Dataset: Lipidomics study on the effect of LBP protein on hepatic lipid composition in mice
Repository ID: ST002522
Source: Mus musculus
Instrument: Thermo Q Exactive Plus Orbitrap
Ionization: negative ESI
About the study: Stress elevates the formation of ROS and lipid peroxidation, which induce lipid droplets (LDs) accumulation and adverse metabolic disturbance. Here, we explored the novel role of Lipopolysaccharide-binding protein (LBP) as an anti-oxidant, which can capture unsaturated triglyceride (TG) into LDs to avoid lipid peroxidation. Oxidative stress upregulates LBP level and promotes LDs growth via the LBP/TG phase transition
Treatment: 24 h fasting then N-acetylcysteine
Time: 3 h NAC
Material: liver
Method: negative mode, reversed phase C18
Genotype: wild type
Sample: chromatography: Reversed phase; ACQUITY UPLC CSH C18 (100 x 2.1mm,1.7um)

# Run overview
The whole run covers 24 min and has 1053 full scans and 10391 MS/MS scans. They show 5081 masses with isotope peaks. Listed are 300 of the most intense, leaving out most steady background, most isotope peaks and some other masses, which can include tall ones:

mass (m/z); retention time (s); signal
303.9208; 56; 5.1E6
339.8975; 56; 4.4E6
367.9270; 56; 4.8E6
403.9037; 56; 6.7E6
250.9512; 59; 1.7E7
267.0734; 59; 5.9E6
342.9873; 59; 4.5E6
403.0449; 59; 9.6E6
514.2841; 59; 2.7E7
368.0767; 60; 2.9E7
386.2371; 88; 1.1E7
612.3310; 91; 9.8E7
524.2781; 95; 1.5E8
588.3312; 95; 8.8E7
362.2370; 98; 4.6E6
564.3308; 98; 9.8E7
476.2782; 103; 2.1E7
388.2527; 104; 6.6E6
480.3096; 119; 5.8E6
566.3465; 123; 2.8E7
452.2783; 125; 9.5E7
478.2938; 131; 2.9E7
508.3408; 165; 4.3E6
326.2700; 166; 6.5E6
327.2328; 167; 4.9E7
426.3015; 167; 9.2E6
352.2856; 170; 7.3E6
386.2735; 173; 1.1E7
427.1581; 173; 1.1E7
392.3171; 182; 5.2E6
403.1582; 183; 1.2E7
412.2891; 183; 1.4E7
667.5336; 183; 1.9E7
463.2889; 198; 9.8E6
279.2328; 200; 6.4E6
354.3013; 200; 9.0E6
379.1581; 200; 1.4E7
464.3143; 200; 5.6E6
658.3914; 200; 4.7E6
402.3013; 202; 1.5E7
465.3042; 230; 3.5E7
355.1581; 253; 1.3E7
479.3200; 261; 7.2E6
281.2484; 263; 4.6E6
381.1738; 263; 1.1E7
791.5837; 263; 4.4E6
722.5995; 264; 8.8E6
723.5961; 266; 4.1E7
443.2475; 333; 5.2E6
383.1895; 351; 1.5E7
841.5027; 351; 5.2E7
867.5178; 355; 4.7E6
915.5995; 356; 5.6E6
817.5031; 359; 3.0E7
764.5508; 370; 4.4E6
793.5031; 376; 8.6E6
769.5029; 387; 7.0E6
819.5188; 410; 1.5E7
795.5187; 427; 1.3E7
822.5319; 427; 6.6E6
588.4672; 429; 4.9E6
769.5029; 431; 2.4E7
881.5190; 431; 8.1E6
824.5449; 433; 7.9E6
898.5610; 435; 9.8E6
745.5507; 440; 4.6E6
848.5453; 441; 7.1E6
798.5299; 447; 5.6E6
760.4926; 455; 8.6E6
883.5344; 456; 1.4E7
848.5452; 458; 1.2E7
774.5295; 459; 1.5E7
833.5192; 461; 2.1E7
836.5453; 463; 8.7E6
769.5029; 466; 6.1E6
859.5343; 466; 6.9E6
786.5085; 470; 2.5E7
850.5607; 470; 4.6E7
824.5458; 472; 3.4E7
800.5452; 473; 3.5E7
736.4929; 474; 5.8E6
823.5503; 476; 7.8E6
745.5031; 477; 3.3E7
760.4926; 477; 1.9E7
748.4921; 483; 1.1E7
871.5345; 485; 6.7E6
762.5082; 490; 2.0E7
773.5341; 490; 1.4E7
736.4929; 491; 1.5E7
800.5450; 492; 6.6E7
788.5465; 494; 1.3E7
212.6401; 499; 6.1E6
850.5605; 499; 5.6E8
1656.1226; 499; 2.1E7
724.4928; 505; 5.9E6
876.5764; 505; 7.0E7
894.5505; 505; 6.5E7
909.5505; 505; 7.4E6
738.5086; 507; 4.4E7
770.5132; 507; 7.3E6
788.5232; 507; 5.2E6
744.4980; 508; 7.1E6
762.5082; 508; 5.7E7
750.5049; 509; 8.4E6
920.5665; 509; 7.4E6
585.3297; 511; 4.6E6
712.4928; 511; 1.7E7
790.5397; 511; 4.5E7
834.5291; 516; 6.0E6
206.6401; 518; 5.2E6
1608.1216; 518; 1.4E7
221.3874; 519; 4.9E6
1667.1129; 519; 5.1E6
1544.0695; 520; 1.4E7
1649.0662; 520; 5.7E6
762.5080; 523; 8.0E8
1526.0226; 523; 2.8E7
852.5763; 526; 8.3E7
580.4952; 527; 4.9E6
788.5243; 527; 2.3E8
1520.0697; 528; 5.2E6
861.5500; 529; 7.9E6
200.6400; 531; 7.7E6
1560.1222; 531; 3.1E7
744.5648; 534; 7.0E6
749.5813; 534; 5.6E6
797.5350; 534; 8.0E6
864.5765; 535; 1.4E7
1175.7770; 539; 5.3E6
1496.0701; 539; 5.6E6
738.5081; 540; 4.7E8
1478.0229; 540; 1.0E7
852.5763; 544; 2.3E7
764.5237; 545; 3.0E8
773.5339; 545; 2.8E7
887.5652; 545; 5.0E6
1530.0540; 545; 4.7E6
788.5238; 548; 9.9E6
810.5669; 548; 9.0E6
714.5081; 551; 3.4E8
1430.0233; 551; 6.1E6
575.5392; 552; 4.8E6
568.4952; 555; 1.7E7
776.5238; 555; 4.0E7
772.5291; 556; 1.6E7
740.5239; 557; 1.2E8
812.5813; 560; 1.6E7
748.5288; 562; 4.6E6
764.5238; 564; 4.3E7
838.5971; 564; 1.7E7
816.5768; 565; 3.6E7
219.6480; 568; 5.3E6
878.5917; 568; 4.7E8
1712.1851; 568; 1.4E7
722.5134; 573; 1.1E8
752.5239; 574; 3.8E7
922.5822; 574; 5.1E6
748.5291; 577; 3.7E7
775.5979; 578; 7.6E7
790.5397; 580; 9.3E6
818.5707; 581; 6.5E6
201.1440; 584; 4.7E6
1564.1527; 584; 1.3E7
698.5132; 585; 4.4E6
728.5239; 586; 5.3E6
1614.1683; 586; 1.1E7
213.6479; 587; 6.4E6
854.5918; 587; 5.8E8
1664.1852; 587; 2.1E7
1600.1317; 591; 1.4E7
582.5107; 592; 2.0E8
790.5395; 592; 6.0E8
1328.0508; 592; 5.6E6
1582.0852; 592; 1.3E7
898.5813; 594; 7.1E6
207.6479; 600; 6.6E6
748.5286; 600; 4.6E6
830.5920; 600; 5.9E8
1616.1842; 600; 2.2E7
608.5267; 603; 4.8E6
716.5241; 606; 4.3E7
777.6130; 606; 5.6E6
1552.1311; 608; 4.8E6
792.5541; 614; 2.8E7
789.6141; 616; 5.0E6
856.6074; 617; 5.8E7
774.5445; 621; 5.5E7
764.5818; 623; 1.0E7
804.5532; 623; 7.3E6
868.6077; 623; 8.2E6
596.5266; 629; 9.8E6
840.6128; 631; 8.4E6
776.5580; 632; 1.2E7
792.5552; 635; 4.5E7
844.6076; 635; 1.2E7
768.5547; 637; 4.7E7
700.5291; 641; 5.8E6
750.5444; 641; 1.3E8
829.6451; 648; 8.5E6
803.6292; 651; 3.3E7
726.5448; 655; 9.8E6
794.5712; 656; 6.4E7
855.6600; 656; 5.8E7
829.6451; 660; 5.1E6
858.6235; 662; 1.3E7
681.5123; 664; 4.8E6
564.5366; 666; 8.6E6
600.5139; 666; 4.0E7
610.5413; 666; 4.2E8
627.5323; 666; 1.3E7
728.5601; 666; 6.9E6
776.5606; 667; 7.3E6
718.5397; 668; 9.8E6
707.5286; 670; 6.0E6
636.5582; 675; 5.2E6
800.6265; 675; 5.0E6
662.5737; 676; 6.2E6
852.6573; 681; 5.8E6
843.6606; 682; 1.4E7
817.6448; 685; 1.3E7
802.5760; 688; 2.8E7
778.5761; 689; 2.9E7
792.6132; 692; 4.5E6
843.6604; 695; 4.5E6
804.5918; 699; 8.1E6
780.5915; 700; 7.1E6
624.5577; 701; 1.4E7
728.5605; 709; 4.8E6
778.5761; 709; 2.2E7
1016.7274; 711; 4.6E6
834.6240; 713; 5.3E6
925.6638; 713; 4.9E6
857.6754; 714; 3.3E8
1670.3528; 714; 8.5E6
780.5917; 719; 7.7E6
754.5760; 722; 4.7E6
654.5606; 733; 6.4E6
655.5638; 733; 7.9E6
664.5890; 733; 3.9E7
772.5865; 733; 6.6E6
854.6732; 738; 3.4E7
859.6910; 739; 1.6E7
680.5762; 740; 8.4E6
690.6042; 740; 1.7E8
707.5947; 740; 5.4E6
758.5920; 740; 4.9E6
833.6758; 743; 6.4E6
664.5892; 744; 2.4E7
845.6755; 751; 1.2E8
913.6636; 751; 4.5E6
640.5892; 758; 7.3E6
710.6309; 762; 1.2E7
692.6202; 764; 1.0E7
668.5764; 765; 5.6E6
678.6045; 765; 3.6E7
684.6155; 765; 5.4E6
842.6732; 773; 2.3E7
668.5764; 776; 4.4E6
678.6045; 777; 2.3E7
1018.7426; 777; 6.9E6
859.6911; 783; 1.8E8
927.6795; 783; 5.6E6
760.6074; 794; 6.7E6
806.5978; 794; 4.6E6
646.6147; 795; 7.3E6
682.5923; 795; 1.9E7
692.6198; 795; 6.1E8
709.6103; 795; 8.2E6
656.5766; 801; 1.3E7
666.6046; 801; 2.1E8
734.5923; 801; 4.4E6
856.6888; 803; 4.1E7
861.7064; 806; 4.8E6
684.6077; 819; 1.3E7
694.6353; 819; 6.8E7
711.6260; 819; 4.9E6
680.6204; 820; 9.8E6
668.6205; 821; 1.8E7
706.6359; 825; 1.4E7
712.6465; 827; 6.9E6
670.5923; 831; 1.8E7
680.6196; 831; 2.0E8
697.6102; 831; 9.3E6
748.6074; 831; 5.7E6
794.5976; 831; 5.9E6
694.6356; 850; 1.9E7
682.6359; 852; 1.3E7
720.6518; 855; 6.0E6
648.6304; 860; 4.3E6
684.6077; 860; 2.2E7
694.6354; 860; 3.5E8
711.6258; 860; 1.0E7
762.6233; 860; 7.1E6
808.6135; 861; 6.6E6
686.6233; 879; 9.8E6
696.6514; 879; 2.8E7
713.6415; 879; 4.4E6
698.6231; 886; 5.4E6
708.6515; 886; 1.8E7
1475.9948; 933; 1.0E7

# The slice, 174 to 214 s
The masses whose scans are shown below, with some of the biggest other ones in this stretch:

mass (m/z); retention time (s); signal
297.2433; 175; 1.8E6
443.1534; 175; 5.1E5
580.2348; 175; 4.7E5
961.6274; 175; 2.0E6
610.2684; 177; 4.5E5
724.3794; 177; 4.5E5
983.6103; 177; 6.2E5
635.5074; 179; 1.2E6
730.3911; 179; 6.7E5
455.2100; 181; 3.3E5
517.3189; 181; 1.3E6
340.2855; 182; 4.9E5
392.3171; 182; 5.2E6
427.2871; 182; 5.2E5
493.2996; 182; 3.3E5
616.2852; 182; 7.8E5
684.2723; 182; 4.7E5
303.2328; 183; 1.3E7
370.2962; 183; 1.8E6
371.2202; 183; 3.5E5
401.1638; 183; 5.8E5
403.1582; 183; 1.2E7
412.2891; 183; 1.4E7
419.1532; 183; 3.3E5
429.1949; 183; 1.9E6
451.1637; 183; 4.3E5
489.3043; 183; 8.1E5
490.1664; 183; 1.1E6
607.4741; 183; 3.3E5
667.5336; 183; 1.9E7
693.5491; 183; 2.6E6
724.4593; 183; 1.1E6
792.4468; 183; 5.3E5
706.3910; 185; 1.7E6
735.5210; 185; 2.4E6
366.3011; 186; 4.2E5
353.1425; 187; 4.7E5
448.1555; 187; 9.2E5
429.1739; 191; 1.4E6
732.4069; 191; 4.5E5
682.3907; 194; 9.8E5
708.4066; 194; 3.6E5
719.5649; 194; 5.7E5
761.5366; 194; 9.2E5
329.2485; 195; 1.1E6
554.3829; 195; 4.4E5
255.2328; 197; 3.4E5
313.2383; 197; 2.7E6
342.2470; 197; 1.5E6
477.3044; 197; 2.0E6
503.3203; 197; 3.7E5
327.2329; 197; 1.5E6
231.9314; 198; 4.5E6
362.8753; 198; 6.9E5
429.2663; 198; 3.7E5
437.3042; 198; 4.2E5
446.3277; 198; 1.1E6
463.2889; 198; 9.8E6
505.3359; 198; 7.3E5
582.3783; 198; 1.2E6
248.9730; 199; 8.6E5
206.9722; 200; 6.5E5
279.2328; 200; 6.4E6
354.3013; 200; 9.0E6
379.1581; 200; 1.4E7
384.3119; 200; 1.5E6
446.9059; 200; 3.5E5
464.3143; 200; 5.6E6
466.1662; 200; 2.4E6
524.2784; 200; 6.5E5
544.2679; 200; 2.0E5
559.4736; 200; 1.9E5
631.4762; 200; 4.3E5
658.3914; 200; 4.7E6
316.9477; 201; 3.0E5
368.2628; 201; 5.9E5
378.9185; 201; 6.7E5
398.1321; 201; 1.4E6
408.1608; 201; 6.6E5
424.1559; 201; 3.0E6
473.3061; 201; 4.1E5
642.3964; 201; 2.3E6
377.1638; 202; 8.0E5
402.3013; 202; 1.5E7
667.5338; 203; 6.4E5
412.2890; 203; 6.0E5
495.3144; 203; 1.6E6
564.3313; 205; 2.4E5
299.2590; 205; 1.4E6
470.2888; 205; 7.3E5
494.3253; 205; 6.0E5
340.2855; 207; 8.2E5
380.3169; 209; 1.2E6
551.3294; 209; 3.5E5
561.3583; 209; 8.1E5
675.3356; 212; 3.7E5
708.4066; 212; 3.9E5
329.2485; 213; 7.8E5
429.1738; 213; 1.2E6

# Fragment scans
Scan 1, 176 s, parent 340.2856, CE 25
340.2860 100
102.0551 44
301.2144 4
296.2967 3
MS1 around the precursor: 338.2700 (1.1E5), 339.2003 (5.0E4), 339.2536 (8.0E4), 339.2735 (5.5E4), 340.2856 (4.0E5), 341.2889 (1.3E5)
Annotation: Tentative composition C20H38NO3-.
Assigned peaks:
  102.0551 = C4H8NO2-
  340.2860 = precursor

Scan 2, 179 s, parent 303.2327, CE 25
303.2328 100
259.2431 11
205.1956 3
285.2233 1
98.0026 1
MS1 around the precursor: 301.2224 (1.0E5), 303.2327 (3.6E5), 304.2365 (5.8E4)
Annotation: A weak lead: FA 20:4, C20H32O2, [M-H]-.
Assigned peaks:
  205.1956 = C15H25-
  259.2431 = C19H31-
  303.2328 = precursor

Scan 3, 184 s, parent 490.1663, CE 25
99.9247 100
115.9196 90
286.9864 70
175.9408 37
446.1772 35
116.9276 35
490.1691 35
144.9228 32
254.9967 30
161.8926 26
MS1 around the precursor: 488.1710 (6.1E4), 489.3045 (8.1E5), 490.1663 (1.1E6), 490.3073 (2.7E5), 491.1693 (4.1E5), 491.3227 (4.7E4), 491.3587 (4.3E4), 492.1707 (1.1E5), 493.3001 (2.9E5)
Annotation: Reads as iron adduct ion (FeC16H38N2O9S-).

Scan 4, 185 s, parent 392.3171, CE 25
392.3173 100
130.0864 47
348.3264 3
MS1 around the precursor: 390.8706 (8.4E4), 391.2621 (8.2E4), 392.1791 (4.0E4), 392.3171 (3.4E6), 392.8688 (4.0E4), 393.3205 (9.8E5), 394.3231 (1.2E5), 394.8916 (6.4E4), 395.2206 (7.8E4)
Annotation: Probably FA 18:2 amide of leucine, C24H43NO3, as [M-H]-.
Assigned peaks:
  130.0864 = C6H12NO2-
  348.3264 = C23H42NO-
  392.3173 = precursor

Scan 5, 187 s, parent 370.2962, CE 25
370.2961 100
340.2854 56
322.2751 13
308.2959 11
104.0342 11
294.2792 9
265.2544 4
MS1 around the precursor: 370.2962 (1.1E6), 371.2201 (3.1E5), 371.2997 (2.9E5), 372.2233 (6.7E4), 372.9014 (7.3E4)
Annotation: Composition C21H40NO4-; not identified further. Likely class: Carboxylic acids and derivatives.
Assigned peaks:
  265.2544 = C18H33O-
  294.2792 = C19H36NO-
  308.2959 = C20H38NO-
  322.2751 = C20H36NO2-
  340.2854 = C20H38NO3-
  370.2961 = precursor

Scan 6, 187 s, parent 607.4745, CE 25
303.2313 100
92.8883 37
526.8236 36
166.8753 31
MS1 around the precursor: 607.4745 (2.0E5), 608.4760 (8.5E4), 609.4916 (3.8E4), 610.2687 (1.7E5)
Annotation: Comes out with scan 2, and together they fit one molecule, C20H32O2, as [M-H]- there and [2M-H]- here. The ion is then C40H63O4-.

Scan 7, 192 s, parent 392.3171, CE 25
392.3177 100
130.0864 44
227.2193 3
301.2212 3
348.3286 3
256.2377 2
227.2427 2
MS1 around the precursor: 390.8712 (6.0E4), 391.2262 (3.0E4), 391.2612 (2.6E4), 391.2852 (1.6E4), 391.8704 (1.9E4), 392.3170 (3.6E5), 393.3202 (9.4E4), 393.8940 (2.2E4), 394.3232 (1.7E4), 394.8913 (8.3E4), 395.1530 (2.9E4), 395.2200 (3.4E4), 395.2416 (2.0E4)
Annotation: Probably FA 18:2 amide of leucine, C24H43NO3, as [M-H]-. A better scan would help confirm this.
Assigned peaks:
  130.0864 = C6H12NO2-
  392.3177 = precursor

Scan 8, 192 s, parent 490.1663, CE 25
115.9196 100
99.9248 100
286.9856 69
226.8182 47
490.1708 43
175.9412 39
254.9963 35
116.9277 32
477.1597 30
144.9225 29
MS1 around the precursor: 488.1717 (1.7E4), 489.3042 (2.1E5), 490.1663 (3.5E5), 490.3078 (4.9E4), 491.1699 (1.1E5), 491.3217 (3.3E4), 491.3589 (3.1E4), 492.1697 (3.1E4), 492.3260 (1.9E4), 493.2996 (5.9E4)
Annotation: Reads as iron adduct ion (FeC16H38N2O9S-).

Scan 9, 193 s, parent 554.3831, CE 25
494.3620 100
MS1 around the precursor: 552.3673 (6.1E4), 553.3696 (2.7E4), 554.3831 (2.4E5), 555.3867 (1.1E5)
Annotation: Ion C27H57NO8P-, likely [M+HCOO]- of C26H56NO6P; structure open. Likely class: Glycerophospholipids.
Assigned peaks:
  494.3620 = C25H53NO6P-

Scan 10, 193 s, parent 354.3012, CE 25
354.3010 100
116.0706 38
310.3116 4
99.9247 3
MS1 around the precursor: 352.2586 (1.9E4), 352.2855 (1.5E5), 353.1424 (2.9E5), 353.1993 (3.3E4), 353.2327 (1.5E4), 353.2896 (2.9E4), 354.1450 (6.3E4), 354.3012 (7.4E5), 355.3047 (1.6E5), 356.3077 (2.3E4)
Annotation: [M-H]- of C21H41NO3; a weak lead is N-Palmitoyl valine, CCCCCCCCCCCCCCCC(=O)NC(C(=O)O)C(C)C or something close to it. Likely class: Carboxylic acids and derivatives.
Assigned peaks:
  116.0706 = C5H10NO2-
  310.3116 = C20H40NO-
  354.3010 = precursor

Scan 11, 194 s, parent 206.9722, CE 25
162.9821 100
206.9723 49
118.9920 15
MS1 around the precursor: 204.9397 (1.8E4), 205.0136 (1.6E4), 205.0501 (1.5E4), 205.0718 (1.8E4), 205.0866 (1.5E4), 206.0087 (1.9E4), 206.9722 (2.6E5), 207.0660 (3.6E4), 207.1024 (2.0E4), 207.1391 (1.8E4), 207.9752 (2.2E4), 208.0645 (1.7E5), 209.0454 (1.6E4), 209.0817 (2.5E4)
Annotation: Likely inorganic or metal-containing ion. A better scan would help confirm this.

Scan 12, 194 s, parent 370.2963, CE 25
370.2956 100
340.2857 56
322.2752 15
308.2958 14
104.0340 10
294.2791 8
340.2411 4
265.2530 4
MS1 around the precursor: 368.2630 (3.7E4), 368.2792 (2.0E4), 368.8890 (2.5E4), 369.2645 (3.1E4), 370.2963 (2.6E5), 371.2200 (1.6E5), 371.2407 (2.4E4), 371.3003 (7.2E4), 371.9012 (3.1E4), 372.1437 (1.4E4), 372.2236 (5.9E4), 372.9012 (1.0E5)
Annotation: [M-H]- of C21H41NO4; probably Ser-C18:0, CCCCCCCCCCCCCCCCCC(=O)NC(CO)C(=O)O or a near isomer. Likely class: Carboxylic acids and derivatives.
Assigned peaks:
  265.2530 = C18H33O-
  294.2791 = C19H36NO-
  308.2958 = C20H38NO-
  322.2752 = C20H36NO2-
  340.2857 = C20H38NO3-
  370.2956 = precursor

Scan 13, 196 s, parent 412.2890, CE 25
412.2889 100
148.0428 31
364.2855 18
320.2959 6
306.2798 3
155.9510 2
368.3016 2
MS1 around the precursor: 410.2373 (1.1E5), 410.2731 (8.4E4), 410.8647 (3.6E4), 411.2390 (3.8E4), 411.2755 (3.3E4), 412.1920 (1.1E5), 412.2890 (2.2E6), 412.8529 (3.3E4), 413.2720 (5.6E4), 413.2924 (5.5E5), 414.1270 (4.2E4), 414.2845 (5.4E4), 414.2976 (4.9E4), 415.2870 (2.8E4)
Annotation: Probably FA 18:1 amide of methionine, C23H43NO3S, as [M-H]-. A better scan would help confirm this.
Assigned peaks:
  148.0428 = C5H10NO2S-
  306.2798 = C20H36NO-
  320.2959 = C21H38NO-
  364.2855 = C22H38NO3-
  412.2889 = precursor

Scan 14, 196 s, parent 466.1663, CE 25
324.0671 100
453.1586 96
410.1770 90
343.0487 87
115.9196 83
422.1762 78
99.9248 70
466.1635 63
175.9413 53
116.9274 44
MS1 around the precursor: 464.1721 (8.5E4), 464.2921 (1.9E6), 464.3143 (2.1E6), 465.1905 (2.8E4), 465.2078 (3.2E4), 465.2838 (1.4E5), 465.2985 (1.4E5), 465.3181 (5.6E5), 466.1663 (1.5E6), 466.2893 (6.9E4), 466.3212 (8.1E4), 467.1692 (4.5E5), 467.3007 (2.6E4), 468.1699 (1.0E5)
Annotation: Mass differences fit CO2 to 422.1762. Tentative formulas, best first: C29H24NO5-, score 0.84. If right, neutral C29H25NO5, [M-H]-. Under C29H24NO5-: assigned ions: 422.1762 C28H24NO3-, 410.1770 C27H24NO3-. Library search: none.

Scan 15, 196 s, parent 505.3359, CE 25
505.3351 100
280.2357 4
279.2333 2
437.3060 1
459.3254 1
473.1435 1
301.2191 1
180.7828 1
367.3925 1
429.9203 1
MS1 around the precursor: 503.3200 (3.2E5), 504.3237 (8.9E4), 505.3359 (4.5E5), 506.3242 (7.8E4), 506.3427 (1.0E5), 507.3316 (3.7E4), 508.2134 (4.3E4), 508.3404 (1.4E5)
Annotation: No confident formula. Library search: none.

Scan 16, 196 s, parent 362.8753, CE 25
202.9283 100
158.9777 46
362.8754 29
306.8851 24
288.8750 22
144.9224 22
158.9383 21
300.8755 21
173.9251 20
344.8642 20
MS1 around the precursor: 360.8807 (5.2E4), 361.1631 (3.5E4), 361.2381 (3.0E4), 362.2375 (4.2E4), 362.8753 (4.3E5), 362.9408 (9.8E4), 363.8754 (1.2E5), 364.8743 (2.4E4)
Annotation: Likely inorganic or metal-containing ion.

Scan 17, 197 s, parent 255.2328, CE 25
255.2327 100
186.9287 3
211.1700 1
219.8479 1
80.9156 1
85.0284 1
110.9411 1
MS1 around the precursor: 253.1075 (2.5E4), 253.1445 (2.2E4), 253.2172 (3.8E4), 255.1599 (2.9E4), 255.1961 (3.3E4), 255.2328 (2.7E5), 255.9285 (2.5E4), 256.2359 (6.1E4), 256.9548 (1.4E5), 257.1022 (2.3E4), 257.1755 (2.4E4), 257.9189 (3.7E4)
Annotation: Likely inorganic or metal-containing ion. A better scan would help confirm this.

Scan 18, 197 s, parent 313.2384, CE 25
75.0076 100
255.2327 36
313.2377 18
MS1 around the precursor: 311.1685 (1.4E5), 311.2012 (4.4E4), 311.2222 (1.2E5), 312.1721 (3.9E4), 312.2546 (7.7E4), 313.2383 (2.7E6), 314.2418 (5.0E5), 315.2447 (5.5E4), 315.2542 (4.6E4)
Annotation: Ion C18H33O4-, likely [M-H]- of C18H34O4; structure open.

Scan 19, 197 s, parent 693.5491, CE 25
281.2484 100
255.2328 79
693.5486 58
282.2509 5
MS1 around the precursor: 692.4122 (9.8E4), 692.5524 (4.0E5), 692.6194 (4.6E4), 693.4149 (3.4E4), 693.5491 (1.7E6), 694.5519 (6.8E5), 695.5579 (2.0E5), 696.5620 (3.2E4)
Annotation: Tentative formulas, best first: C44H74N2O2P-, score 0.16. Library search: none.

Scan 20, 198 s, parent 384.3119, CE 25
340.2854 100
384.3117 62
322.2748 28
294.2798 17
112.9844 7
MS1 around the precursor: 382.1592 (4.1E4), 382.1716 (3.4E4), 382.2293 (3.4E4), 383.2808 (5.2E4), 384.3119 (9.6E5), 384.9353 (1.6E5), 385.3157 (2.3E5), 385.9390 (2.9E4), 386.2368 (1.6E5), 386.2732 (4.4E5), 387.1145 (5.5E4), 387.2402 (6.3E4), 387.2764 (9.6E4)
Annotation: [M-H]- of C22H43NO4; probably 3-hydroxy-2-(octadecanoylamino)butanoic acid, CCCCCCCCCCCCCCCCCC(=O)NC(C(=O)O)C(C)O or a near isomer. Likely class: Carboxylic acids and derivatives.
Assigned peaks:
  294.2798 = C19H36NO-
  322.2748 = C20H36NO2-
  340.2854 = C20H38NO3-
  384.3117 = precursor

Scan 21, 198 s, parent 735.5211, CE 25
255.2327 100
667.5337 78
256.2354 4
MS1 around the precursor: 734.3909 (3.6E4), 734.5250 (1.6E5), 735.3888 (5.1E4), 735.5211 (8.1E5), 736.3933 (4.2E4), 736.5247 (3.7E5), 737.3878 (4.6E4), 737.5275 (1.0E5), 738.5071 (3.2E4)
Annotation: Tentative composition C46H71O7-. This ion alone may not settle the call.
Assigned peaks:
  255.2327 = C16H31O2-

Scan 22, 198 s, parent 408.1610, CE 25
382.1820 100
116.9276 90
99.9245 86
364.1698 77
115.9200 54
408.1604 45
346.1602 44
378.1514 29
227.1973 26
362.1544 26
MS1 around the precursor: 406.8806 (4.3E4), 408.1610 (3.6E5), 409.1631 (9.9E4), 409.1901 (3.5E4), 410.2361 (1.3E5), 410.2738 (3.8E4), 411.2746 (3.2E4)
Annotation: Reads as iron adduct ion (FeC17H35NO4Cl-).

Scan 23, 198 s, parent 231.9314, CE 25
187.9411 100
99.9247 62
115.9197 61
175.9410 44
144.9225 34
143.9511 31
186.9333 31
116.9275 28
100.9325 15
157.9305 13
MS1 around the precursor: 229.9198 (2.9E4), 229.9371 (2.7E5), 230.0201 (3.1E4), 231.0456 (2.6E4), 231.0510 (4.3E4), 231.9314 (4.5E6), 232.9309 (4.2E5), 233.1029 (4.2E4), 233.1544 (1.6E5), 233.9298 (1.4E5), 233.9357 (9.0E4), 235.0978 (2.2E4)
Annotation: Likely inorganic or metal-containing ion.

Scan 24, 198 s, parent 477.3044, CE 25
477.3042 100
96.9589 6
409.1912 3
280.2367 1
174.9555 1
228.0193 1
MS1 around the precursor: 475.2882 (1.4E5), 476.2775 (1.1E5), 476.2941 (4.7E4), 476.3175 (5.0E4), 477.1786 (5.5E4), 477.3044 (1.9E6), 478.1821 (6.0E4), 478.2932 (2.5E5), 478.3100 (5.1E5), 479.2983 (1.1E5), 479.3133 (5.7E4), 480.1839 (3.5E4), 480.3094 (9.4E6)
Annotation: Tentative composition C28H45O4S-. A better scan would help confirm this.

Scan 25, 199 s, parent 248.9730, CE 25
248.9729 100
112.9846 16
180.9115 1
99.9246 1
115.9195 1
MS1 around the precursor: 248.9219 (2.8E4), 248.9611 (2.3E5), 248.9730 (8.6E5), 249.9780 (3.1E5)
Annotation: Likely inorganic or metal-containing ion. A better scan would help confirm this.

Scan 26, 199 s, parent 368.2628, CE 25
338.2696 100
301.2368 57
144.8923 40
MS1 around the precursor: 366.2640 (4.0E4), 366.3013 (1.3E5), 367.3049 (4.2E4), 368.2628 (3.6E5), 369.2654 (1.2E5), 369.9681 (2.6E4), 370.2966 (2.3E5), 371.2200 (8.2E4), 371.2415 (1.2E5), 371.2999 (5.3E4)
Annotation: Tentative composition C21H38NO2S-. This ion alone may not settle the call. Much of the strong signal is not assigned to this ion.

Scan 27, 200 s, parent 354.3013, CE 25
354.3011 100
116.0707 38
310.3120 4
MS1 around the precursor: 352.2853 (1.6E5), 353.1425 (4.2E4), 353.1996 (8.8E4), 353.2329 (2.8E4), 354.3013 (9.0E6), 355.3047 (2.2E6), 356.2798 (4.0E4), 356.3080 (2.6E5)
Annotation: [M-H]- of C21H41NO3; a weak lead is N-Palmitoyl valine, CCCCCCCCCCCCCCCC(=O)NC(C(=O)O)C(C)C or something close to it. A better scan would help confirm this.
Assigned peaks:
  116.0707 = C5H10NO2-
  310.3120 = C20H40NO-
  354.3011 = precursor

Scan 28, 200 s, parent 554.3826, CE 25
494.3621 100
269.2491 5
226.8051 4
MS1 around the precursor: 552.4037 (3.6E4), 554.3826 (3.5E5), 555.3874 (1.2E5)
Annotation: A weak lead: LPC O-18:0, C26H56NO6P, [M+HCOO]-.
Assigned peaks:
  269.2491 = C17H33O2-
  494.3621 = C25H53NO6P-

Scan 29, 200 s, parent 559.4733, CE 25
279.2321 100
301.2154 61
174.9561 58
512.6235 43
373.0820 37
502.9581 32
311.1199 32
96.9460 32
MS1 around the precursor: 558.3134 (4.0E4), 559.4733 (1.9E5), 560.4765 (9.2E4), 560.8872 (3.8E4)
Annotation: Composition C36H63O4-; not identified further. Much of the strong signal is not assigned to this ion.

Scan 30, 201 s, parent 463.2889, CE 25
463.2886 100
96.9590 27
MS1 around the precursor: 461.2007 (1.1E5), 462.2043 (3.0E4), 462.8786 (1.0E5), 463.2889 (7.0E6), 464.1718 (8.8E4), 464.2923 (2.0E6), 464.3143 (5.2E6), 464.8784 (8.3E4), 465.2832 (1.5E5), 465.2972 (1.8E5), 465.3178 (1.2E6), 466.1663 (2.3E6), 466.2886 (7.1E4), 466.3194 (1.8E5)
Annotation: Tentative composition C27H43O4S-.

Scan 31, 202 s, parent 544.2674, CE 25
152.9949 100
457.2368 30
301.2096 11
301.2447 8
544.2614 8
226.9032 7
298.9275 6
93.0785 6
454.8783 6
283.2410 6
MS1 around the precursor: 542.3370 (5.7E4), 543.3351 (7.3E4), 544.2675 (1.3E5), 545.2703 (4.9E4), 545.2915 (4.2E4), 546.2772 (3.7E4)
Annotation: A weak lead: LPS 20:4, C26H44NO9P, [M-H]-. A better scan would help confirm this.
Assigned peaks:
  152.9949 = C3H6O5P-
  457.2368 = C23H38O7P-
  544.2614 = precursor

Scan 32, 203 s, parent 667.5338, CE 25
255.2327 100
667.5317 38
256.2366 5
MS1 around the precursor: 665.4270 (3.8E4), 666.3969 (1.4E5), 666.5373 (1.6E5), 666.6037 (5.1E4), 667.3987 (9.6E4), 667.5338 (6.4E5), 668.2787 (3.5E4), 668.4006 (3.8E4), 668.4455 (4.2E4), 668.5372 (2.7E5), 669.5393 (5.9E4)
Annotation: Tentative formulas, best first: C42H72N2O2P-, score 0.11. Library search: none.

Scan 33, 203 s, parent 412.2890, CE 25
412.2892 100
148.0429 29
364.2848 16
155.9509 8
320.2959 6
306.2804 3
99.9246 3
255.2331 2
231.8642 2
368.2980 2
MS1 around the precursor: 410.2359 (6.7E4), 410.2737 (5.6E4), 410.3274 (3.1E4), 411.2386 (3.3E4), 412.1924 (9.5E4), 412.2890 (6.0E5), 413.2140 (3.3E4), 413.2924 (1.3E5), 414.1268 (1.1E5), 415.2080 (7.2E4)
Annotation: A weak lead: FA 18:1 amide of methionine, C23H43NO3S, [M-H]-.
Assigned peaks:
  148.0429 = C5H10NO2S-
  255.2331 = C16H31O2-
  306.2804 = C20H36NO-
  320.2959 = C21H38NO-
  364.2848 = C22H38NO3-
  368.2980 = C22H42NOS-
  412.2892 = precursor

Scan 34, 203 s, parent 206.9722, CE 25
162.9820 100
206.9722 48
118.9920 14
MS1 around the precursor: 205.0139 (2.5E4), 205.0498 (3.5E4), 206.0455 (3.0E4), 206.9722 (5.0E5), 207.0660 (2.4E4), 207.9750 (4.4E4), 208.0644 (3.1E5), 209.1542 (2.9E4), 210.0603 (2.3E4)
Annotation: Likely inorganic or metal-containing ion. A better scan would help confirm this.

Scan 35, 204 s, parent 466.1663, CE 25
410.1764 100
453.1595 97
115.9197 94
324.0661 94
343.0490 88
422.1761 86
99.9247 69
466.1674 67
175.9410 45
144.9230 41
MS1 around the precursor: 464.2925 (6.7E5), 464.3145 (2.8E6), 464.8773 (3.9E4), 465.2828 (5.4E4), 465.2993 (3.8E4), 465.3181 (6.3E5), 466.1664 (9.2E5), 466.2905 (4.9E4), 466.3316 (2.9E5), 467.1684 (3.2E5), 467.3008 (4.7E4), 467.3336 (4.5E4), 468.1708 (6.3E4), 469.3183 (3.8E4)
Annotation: Mass differences fit CO2 to 422.1761. No confident formula. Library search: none.

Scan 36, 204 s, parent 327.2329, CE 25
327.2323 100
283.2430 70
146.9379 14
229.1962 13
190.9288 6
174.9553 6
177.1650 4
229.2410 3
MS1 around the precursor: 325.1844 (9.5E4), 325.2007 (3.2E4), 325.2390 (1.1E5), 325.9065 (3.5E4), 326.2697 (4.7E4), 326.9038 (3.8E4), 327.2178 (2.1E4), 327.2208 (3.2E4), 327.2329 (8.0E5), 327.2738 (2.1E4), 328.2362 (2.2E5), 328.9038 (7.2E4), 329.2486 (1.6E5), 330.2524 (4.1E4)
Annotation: Composition C22H31O2-; not identified further. Likely class: Fatty Acyls. Possibly formed in the source.
Assigned peaks:
  177.1650 = C13H21-
  229.1962 = C17H25-
  283.2430 = C21H31-
  327.2323 = precursor

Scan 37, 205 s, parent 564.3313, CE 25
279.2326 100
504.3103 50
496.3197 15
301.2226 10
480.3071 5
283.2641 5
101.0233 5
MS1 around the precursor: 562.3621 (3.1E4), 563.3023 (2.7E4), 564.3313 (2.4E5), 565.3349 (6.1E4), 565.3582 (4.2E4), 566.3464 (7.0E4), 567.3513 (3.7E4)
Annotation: Lipid: LPC 18:2 (C26H50NO7P, [M+HCOO]-).
Assigned peaks:
  279.2326 = C18H31O2-
  283.2641 = C18H35O2-
  504.3103 = C25H47NO7P-

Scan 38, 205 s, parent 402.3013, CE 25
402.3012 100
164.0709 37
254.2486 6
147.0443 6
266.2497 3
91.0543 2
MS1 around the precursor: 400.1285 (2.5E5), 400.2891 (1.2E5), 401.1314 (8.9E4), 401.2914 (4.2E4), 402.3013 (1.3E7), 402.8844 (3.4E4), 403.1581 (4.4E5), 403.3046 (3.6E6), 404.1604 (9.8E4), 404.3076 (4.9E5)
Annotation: Composition C25H40NO3-; not identified further. Likely class: Carboxylic acids and derivatives.
Assigned peaks:
  91.0543 = C7H7-
  147.0443 = C9H7O2-
  164.0709 = C9H10NO2-
  254.2486 = C16H32NO-
  266.2497 = C17H32NO-
  402.3012 = precursor

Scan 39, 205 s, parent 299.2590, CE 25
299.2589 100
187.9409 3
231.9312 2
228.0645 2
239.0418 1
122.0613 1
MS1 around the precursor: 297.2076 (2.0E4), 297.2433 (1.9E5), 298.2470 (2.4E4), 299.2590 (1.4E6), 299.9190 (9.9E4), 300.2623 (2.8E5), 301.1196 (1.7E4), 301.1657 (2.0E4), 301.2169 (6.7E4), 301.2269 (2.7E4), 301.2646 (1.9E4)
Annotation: Tentative composition C18H35O3-.

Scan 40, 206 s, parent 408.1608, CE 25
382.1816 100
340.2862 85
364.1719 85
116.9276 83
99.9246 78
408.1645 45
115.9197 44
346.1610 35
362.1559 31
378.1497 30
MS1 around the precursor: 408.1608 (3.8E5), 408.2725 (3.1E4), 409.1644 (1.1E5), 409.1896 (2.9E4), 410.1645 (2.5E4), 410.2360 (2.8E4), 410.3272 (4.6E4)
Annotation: Reads as iron adduct ion (FeC17H35NO4Cl-).

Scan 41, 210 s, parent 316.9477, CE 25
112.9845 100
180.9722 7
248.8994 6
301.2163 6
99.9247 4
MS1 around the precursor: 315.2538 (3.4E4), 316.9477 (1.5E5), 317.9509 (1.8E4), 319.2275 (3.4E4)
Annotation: Likely inorganic or metal-containing ion.

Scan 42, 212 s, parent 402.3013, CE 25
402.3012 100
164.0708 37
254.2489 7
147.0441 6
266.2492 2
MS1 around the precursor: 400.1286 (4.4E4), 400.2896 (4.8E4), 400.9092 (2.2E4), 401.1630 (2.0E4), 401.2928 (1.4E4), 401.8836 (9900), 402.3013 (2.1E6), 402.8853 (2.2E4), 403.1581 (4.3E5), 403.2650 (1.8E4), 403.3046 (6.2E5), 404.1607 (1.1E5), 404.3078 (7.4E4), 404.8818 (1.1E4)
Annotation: Composition C25H40NO3-; not identified further. Likely class: Carboxylic acids and derivatives.
Assigned peaks:
  147.0441 = C9H7O2-
  164.0708 = C9H10NO2-
  254.2489 = C16H32NO-
  266.2492 = C17H32NO-
  402.3012 = precursor

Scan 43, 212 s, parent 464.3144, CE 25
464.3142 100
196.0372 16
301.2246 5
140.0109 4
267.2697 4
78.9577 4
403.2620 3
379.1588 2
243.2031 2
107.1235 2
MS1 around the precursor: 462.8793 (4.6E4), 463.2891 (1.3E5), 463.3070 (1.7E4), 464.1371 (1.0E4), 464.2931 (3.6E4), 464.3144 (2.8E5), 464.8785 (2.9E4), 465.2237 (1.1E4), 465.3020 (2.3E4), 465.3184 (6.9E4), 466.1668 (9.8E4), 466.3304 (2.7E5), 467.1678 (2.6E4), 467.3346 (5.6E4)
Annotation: Composition C23H47NO6P-; not identified further. Likely class: Glycerophospholipids.
Assigned peaks:
  140.0109 = C2H7NO4P-
  196.0372 = C5H11NO5P-
  267.2697 = C18H35O-
  403.2620 = C21H40O5P-
  464.3142 = precursor

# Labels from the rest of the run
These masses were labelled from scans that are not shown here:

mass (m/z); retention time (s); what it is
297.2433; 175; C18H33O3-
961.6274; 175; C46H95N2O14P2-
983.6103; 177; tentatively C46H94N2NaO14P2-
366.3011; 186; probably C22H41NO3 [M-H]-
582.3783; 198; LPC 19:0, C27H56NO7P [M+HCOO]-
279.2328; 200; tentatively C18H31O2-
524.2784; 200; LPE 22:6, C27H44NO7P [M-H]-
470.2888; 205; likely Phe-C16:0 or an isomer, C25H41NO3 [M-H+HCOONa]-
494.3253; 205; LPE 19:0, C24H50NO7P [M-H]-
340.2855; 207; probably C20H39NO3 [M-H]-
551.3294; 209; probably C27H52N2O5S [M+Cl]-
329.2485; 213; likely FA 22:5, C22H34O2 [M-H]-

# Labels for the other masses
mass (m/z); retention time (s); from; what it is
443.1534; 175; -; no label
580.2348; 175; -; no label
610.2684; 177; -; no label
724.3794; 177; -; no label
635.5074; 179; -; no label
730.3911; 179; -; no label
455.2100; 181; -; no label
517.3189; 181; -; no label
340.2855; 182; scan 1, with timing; C20H38NO3-, probably an in-source fragment of the molecule that gives 370.2962 (likely Ser-C18:0 or an isomer)
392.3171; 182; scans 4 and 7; likely FA 18:2 amide of leucine, C24H43NO3 [M-H]-
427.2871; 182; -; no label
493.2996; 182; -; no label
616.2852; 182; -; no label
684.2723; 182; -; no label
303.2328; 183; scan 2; tentatively FA 20:4, C20H32O2 [M-H]-
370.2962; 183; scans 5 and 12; likely Ser-C18:0 or an isomer, C21H41NO4 [M-H]-
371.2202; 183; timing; probably [M-H+HCOONa]- of the molecule that gives 303.2328 (tentatively FA 20:4)
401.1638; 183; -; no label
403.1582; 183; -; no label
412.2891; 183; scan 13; likely FA 18:1 amide of methionine, C23H43NO3S [M-H]-
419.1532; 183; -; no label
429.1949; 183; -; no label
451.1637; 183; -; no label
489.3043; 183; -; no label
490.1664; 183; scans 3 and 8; probably an iron adduct ion
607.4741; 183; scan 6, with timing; probably [2M-H]- of the molecule that gives 303.2328 (tentatively FA 20:4)
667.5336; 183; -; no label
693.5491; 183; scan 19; no label
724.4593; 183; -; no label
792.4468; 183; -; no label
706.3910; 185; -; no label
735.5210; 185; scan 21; tentatively C46H71O7-
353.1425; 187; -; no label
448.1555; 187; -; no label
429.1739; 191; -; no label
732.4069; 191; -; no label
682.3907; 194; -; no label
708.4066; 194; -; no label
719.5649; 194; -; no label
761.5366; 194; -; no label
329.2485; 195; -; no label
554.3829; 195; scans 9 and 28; tentatively LPC O-18:0, C26H56NO6P [M+HCOO]-
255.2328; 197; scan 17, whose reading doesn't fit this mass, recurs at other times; no label (perhaps background, or a peak's tail)
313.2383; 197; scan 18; probably C18H34O4 [M-H]-
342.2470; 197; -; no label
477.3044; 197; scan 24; tentatively C28H45O4S-
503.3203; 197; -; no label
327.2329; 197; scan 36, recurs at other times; C22H31O2- (perhaps background, or a peak's tail)
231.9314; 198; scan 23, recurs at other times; probably an inorganic or metal-containing ion (perhaps background, or a peak's tail)
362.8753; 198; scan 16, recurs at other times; probably an inorganic or metal-containing ion (perhaps background, or a peak's tail)
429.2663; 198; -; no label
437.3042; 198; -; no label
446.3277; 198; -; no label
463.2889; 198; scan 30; tentatively C27H43O4S-
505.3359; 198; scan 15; no label
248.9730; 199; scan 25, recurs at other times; probably an inorganic or metal-containing ion (perhaps background, or a peak's tail)
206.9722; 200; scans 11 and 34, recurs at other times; probably an inorganic or metal-containing ion (perhaps background, or a peak's tail)
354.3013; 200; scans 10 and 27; tentatively N-Palmitoyl valine or an isomer, C21H41NO3 [M-H]-
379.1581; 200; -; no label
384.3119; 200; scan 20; likely 3-hydroxy-2-(octadecanoylamino)butanoic acid or an isomer, C22H43NO4 [M-H]-
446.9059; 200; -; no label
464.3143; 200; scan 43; C23H47NO6P-
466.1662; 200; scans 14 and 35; no label
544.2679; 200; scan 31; tentatively LPS 20:4, C26H44NO9P [M-H]-
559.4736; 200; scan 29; probably C36H63O4- (the spectrum may be mixed)
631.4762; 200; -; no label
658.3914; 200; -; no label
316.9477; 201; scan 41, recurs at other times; probably an inorganic or metal-containing ion (perhaps background, or a peak's tail)
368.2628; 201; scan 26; tentatively C21H38NO2S- (the spectrum may be mixed)
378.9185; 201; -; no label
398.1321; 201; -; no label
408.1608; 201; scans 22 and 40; probably an iron adduct ion
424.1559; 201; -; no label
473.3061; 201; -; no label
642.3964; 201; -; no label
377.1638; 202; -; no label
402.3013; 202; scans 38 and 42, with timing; probably [M-H]- of the molecule that gives 470.2888 (likely Phe-C16:0 or an isomer)
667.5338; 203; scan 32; no label
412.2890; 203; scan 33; tentatively FA 18:1 amide of methionine, C23H43NO3S [M-H]-
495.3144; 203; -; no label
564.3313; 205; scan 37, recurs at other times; LPC 18:2, C26H50NO7P [M+HCOO]- (perhaps background, or a peak's tail)
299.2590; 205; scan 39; tentatively C18H35O3-
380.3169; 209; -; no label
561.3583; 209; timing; probably [M+HCOO]- of the molecule that gives 551.3294 (C27H52N2O5S)
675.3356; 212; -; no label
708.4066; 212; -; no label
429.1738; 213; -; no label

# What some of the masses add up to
- At 183 s, 2 masses probably come from one molecule, likely Ser-C18:0 or an isomer (C21H41NO4): 370.2962 [M-H]- and 340.2855 fragment.
- At 183 s, 3 masses probably come from one molecule, tentatively FA 20:4 (C20H32O2): 303.2328 [M-H]-, 371.2202 [M-H+HCOONa]- and 607.4741 [2M-H]-.
- At 205 s, 2 masses probably come from one molecule, likely Phe-C16:0 or an isomer (C25H41NO3): 470.2888 [M-H+HCOONa]- and 402.3013 [M-H]-.
- At 209 s, 2 masses probably come from one molecule, C27H52N2O5S: 551.3294 [M+Cl]- and 561.3583 [M+HCOO]-.